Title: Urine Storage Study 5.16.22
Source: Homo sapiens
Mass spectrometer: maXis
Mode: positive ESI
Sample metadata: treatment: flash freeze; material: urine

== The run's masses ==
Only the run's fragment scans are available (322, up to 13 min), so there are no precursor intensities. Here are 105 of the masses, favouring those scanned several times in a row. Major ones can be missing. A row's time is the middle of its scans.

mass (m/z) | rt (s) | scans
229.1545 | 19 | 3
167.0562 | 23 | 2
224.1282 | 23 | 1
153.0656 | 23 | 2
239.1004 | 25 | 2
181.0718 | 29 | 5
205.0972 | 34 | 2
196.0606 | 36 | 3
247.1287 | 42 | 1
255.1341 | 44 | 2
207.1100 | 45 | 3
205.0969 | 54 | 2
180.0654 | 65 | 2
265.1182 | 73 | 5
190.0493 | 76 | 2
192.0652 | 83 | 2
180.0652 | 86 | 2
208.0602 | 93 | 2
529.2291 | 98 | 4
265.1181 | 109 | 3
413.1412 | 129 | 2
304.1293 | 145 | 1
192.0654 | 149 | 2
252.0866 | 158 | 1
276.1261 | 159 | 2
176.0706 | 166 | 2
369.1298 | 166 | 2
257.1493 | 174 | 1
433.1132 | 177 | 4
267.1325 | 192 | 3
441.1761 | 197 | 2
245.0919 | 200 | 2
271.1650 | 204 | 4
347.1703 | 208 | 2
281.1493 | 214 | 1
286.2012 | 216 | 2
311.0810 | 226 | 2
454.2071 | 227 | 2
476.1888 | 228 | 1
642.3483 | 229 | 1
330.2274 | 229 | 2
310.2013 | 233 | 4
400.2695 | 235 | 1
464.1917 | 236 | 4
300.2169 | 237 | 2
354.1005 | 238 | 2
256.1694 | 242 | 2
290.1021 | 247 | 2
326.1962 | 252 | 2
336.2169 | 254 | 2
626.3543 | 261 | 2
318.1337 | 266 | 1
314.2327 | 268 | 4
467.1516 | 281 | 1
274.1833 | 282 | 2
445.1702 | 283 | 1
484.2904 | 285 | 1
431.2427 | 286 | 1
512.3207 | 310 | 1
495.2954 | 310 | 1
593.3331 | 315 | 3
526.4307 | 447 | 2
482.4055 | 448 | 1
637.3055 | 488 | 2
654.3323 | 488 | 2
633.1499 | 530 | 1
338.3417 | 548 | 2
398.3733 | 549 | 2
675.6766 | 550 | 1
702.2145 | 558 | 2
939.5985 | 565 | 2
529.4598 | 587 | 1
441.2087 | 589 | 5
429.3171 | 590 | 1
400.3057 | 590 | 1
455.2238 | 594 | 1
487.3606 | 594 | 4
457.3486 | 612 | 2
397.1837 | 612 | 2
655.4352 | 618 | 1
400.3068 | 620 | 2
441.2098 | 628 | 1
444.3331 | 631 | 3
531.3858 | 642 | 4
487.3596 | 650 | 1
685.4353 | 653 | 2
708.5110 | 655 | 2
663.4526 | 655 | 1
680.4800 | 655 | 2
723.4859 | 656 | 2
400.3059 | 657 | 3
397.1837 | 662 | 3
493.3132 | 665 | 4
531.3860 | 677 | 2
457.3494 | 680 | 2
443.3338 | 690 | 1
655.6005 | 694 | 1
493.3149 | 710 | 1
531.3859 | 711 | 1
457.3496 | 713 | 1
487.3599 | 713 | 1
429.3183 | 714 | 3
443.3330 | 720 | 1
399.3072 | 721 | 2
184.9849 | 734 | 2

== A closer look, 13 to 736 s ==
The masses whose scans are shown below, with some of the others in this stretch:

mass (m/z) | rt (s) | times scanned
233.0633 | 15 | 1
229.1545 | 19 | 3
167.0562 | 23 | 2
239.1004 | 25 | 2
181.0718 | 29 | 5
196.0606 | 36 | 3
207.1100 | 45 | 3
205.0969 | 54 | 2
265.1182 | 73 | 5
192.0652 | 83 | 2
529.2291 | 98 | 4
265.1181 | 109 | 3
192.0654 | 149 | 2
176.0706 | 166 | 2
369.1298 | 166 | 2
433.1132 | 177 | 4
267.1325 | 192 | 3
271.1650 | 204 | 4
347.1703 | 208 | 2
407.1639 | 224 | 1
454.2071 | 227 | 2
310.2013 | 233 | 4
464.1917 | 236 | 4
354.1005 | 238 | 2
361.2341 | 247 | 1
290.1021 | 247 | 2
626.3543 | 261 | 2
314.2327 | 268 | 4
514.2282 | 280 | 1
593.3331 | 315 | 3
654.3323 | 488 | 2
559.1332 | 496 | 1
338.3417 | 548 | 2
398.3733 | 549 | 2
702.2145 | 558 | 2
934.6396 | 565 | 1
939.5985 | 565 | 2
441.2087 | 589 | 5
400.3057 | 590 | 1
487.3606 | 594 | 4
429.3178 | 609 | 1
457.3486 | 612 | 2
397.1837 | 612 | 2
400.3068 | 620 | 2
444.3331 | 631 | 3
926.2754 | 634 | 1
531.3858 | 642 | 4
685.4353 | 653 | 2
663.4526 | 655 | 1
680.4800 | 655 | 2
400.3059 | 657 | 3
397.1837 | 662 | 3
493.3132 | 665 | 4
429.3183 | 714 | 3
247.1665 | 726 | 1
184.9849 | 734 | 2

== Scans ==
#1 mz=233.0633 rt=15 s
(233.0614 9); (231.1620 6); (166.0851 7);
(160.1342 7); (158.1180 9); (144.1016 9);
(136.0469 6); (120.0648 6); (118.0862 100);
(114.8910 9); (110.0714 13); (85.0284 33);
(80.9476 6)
No confident match or formula.

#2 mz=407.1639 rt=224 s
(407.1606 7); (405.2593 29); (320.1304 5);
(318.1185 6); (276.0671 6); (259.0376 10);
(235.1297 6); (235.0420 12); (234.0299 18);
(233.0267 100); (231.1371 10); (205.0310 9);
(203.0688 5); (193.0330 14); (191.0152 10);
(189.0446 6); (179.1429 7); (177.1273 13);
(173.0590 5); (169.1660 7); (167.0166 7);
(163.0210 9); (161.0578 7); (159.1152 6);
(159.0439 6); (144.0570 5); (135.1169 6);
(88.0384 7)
Small ions: 135.1169 C10H15+, 88.0384 C3H6NO2+.

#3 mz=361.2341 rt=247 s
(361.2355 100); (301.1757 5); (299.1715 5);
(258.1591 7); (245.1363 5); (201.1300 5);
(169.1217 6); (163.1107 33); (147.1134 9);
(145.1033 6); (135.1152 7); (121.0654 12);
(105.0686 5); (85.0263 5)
Ion formula probably C20H34NaO4+. A better scan would help confirm this. Estimated probability 0.73.

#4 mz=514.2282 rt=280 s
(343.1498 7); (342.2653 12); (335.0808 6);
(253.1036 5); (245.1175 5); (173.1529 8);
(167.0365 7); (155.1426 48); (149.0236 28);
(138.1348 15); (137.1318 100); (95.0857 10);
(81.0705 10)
Small ions: 137.1318 C10H17+, 95.0857 C7H11+, 81.0705 C6H9+.

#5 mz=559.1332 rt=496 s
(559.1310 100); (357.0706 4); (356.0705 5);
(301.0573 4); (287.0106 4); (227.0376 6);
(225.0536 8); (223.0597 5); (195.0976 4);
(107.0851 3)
Reads as siloxane background ion. A better scan would help confirm this. Estimated probability 0.93.

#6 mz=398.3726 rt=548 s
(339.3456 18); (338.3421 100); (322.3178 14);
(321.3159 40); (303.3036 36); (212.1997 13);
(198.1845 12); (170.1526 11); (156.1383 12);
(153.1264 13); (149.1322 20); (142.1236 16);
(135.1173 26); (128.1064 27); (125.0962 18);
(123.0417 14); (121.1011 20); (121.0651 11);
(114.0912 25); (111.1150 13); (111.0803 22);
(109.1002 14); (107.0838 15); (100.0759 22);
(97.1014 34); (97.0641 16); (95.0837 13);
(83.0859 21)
Small ions: 135.1173 C10H15+, 114.0912 C6H12NO+, 100.0759 C5H10NO+, 97.1014 C7H13+, 83.0859 C6H11+. Ranked ion formulas (unconfirmed): C23H48N3O2+ 0.14.

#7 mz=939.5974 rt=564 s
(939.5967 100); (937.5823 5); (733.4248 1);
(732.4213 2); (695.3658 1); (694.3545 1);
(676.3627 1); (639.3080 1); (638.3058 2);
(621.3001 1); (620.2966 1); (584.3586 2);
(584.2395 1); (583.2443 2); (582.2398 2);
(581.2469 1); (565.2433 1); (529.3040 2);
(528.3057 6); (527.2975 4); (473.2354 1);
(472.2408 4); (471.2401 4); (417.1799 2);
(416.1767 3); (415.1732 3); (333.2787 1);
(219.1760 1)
[M+Na]+ of C56H84O10; best candidate, uncertain: CC(C)(C)c1cc(CCC(=O)OCC(CO)(COC(=O)CCc2cc(C(C)(C)C)c(O)c(C(C)(C)C)c2)COC(=O)CCc2cc(C(C)(C)C)c(O)c(C(C)(C)C)c2)cc(C(C)(C)C)c1O. Another ion of the same compound would help confirm this. Estimated probability 0.61.

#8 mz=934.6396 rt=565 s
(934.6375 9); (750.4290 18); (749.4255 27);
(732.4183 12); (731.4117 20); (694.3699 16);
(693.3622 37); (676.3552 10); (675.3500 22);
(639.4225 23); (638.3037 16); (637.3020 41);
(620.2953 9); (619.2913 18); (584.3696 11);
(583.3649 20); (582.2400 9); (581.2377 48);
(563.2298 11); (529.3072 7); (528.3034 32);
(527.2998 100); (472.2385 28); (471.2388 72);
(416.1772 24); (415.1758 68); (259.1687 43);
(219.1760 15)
Comes out with scan 7, and the two masses fit one molecule, C56H84O10, as [M+Na]+ there and [M+NH4]+ here. That would make the ion C56H88NO10+.

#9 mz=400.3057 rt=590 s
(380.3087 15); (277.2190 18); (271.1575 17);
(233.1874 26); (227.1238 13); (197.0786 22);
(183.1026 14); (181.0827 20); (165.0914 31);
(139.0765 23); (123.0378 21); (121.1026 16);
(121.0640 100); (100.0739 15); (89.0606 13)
[M+NH4]+ of C22H38O5; best candidate, uncertain: Triton X-45(n=4), CC(C)(C)CC(C)(C)c1ccc(OCCOCCOCCOCCO)cc1.

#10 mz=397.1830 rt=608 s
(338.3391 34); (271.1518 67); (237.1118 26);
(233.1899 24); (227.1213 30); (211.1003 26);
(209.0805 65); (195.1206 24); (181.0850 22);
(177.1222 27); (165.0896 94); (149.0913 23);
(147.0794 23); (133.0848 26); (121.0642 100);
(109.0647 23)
Ion formula probably C18H30NaO8+. The call may need more than this one scan. Estimated probability 0.54.

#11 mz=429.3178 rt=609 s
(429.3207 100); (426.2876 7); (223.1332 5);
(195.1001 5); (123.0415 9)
Ion formula probably C24H45O6+. A better scan would help confirm this.

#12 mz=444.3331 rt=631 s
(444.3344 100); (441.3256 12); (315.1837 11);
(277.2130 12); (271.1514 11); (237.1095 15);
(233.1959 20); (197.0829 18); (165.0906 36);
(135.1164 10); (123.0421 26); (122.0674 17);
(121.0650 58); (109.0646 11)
Ion formula C24H46NO6+; adduct and structure open. A better scan would help confirm this.

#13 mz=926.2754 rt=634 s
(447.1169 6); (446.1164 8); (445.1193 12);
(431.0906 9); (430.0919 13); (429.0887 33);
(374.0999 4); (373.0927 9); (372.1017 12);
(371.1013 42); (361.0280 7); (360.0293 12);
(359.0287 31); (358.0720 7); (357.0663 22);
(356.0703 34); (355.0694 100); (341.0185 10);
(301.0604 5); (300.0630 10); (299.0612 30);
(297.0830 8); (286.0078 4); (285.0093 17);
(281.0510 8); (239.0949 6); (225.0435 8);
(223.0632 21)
Reads as siloxane background ion. Estimated probability 0.95.

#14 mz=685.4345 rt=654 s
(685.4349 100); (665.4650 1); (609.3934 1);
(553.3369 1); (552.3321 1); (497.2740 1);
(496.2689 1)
Ion formula probably C42H63NaO4P+. Another ion of the same compound would help confirm this.

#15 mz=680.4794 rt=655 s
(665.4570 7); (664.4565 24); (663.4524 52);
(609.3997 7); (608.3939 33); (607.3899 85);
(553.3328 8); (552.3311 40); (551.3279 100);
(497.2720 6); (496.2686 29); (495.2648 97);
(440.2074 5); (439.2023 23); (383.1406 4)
Mass differences fit NH3 to 663.4524. Fragment formulas: 551.3279 C34H48O4P+, 495.2648 C30H40O4P+. [M+NH4]+ of C42H63O4P, probably Tris(2,4-di-tert-butylphenyl)phosphate, CC(C)(C)c1ccc(OP(=O)(Oc2ccc(C(C)(C)C)cc2C(C)(C)C)Oc2ccc(C(C)(C)C)cc2C(C)(C)C)c(C(C)(C)C)c1. Estimated probability 0.80. Likely class: Organic phosphoric acids and derivatives.
Possible structures for C42H63O4P [M+NH4]+ (probability): Tris(2,4-di-tert-butylphenyl)phosphate, CC(C)(C)c1ccc(OP(=O)(Oc2ccc(C(C)(C)C)cc2C(C)(C)C)Oc2ccc(C(C)(C)C)cc2C(C)(C)C)c(C(C)(C)C)c1 0.80 | not listed 0.20

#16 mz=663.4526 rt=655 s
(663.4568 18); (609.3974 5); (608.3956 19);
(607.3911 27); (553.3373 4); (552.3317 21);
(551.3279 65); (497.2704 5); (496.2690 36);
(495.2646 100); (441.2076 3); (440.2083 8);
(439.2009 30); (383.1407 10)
Comes out with scan 15, and the two masses fit one molecule, C42H63O4P, as [M+NH4]+ there and [M+H]+ here. The precursor loses C4H8 (butene) to 607.3911. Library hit: Tris(2,4-di-tert-butylphenyl)phosphate; C42H63O4P; [M+H]+; c1(C(C)(C)C)ccc(OP(=O)(Oc2ccc(C(C)(C)C)cc2C(C)(C)C)Oc2ccc(C(C)(C)C)cc2C(C)(C)C)c(C(C)(C)C)c1. Belongs to Organic acids and derivatives / Organic phosphoric acids and derivatives.

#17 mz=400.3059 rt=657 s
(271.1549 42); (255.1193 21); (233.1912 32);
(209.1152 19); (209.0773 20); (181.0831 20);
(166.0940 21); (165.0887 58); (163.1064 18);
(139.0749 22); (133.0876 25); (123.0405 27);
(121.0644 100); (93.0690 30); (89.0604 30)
Ion formula C22H42NO5+; adduct and structure open. A better scan would help confirm this. Estimated probability 0.97.

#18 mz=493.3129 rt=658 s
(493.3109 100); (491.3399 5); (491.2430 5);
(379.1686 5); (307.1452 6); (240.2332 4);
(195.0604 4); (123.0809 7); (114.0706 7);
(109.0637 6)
Ion formula probably C26H46NaO7+. A better scan would help confirm this.

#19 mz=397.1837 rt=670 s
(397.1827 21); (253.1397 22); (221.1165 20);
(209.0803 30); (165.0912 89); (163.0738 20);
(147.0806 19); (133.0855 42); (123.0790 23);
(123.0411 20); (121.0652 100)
Ion formula probably C20H29O8+. A better scan would help confirm this. Estimated probability 0.63.
Possible structures for C20H28O8 [M+H]+ (probability): COC(=O)C=CC(=O)OC1OC2OC3(C)CCC4C(C)CCC(C1C)C24OO3 0.23 | not listed 0.77

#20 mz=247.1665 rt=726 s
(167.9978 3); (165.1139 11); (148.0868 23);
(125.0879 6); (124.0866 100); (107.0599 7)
Assigned ions: 165.1139 C8H13N4+, 148.0868 C8H10N3+, 124.0866 C6H10N3+, 107.0599 C6H7N2+. Ion formula probably C12H19N6+. Estimated probability 0.74.

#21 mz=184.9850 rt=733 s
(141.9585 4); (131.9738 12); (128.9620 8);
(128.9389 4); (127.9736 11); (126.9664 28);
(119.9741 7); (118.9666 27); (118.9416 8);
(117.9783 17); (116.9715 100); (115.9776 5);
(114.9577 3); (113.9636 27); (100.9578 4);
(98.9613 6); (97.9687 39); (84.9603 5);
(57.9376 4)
Reads as inorganic or metal-containing ion. Estimated probability 0.80.

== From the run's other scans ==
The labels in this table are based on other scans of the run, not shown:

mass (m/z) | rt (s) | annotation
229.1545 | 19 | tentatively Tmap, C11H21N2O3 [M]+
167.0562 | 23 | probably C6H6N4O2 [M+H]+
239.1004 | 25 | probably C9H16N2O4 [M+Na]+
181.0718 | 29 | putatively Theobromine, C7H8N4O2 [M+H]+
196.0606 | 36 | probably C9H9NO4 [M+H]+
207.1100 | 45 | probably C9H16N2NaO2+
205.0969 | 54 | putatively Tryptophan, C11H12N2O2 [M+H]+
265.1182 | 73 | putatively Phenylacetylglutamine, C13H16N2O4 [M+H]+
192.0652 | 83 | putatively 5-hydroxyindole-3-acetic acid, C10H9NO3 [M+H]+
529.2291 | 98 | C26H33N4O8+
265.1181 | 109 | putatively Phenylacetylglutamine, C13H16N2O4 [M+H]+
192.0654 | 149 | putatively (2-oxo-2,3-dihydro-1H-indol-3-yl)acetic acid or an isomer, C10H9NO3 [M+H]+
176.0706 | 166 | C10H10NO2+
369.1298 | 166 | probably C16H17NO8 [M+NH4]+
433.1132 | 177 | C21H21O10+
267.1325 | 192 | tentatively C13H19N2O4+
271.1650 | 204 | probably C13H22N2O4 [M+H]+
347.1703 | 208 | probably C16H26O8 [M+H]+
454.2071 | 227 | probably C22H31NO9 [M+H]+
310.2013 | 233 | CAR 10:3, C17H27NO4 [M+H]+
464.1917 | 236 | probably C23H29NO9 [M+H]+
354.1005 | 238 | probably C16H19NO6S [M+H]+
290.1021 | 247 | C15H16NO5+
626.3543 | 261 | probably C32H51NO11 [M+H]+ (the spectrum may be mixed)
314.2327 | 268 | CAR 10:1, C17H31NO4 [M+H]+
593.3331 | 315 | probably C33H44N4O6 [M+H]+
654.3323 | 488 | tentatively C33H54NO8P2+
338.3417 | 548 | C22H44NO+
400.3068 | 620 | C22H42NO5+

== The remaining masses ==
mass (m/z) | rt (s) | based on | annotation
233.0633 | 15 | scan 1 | unknown
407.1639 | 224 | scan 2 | unknown
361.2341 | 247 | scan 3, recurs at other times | tentatively C20H34NaO4+ (perhaps background, or a peak's tail)
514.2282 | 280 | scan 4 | unknown
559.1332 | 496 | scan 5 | probably a siloxane background ion
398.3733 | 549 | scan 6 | unknown
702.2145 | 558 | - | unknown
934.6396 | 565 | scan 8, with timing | probably [M+NH4]+ of the molecule that gives 939.5985 (C56H84O10), usually a lab contaminant
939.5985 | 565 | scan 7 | tentatively CC(C)(C)c1cc(CCC(=O)OCC(CO)(COC(=O)CCc2cc(C(C)(C)C)c(O)c(C(C)(C)C)c2)COC(=O)CCc2cc(C(C)(C)C)c(O)c(C(C)(C)C)c2)cc(C(C)(C)C)c1O, C56H84O10 [M+Na]+, usually a lab contaminant
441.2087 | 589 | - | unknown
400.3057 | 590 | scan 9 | tentatively Triton X-45(n=4), C22H38O5 [M+NH4]+, usually a lab contaminant
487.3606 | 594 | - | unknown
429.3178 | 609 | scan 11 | tentatively C24H45O6+
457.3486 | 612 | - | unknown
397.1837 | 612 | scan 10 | tentatively C18H30NaO8+
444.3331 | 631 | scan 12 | probably C24H46NO6+
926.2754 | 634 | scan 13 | probably a siloxane background ion
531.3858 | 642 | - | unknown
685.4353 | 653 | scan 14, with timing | probably [M+Na]+ of the molecule that gives 663.4526 (putatively Tris(2,4-di-tert-butylphenyl)phosphate), usually a lab contaminant
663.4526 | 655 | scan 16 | putatively Tris(2,4-di-tert-butylphenyl)phosphate, C42H63O4P [M+H]+, usually a lab contaminant
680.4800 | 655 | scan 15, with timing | probably [M+NH4]+ of the molecule that gives 663.4526 (putatively Tris(2,4-di-tert-butylphenyl)phosphate), usually a lab contaminant
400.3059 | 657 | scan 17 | probably C22H42NO5+
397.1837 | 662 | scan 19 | tentatively C20H29O8+
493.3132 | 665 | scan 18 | tentatively C26H46NaO7+
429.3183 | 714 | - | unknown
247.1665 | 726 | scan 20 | tentatively C12H19N6+
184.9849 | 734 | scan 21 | probably an inorganic or metal-containing ion

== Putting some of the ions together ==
- At 565 s, 2 masses probably come from one molecule, tentatively CC(C)(C)c1cc(CCC(=O)OCC(CO)(COC(=O)CCc2cc(C(C)(C)C)c(O)c(C(C)(C)C)c2)COC(=O)CCc2cc(C(C)(C)C)c(O)c(C(C)(C)C)c2)cc(C(C)(C)C)c1O (C56H84O10), usually a lab contaminant: 939.5985 [M+Na]+ and 934.6396 [M+NH4]+.
- At 655 s, 3 masses probably come from one molecule, putatively Tris(2,4-di-tert-butylphenyl)phosphate (C42H63O4P), usually a lab contaminant: 663.4526 [M+H]+, 685.4353 [M+Na]+ and 680.4800 [M+NH4]+.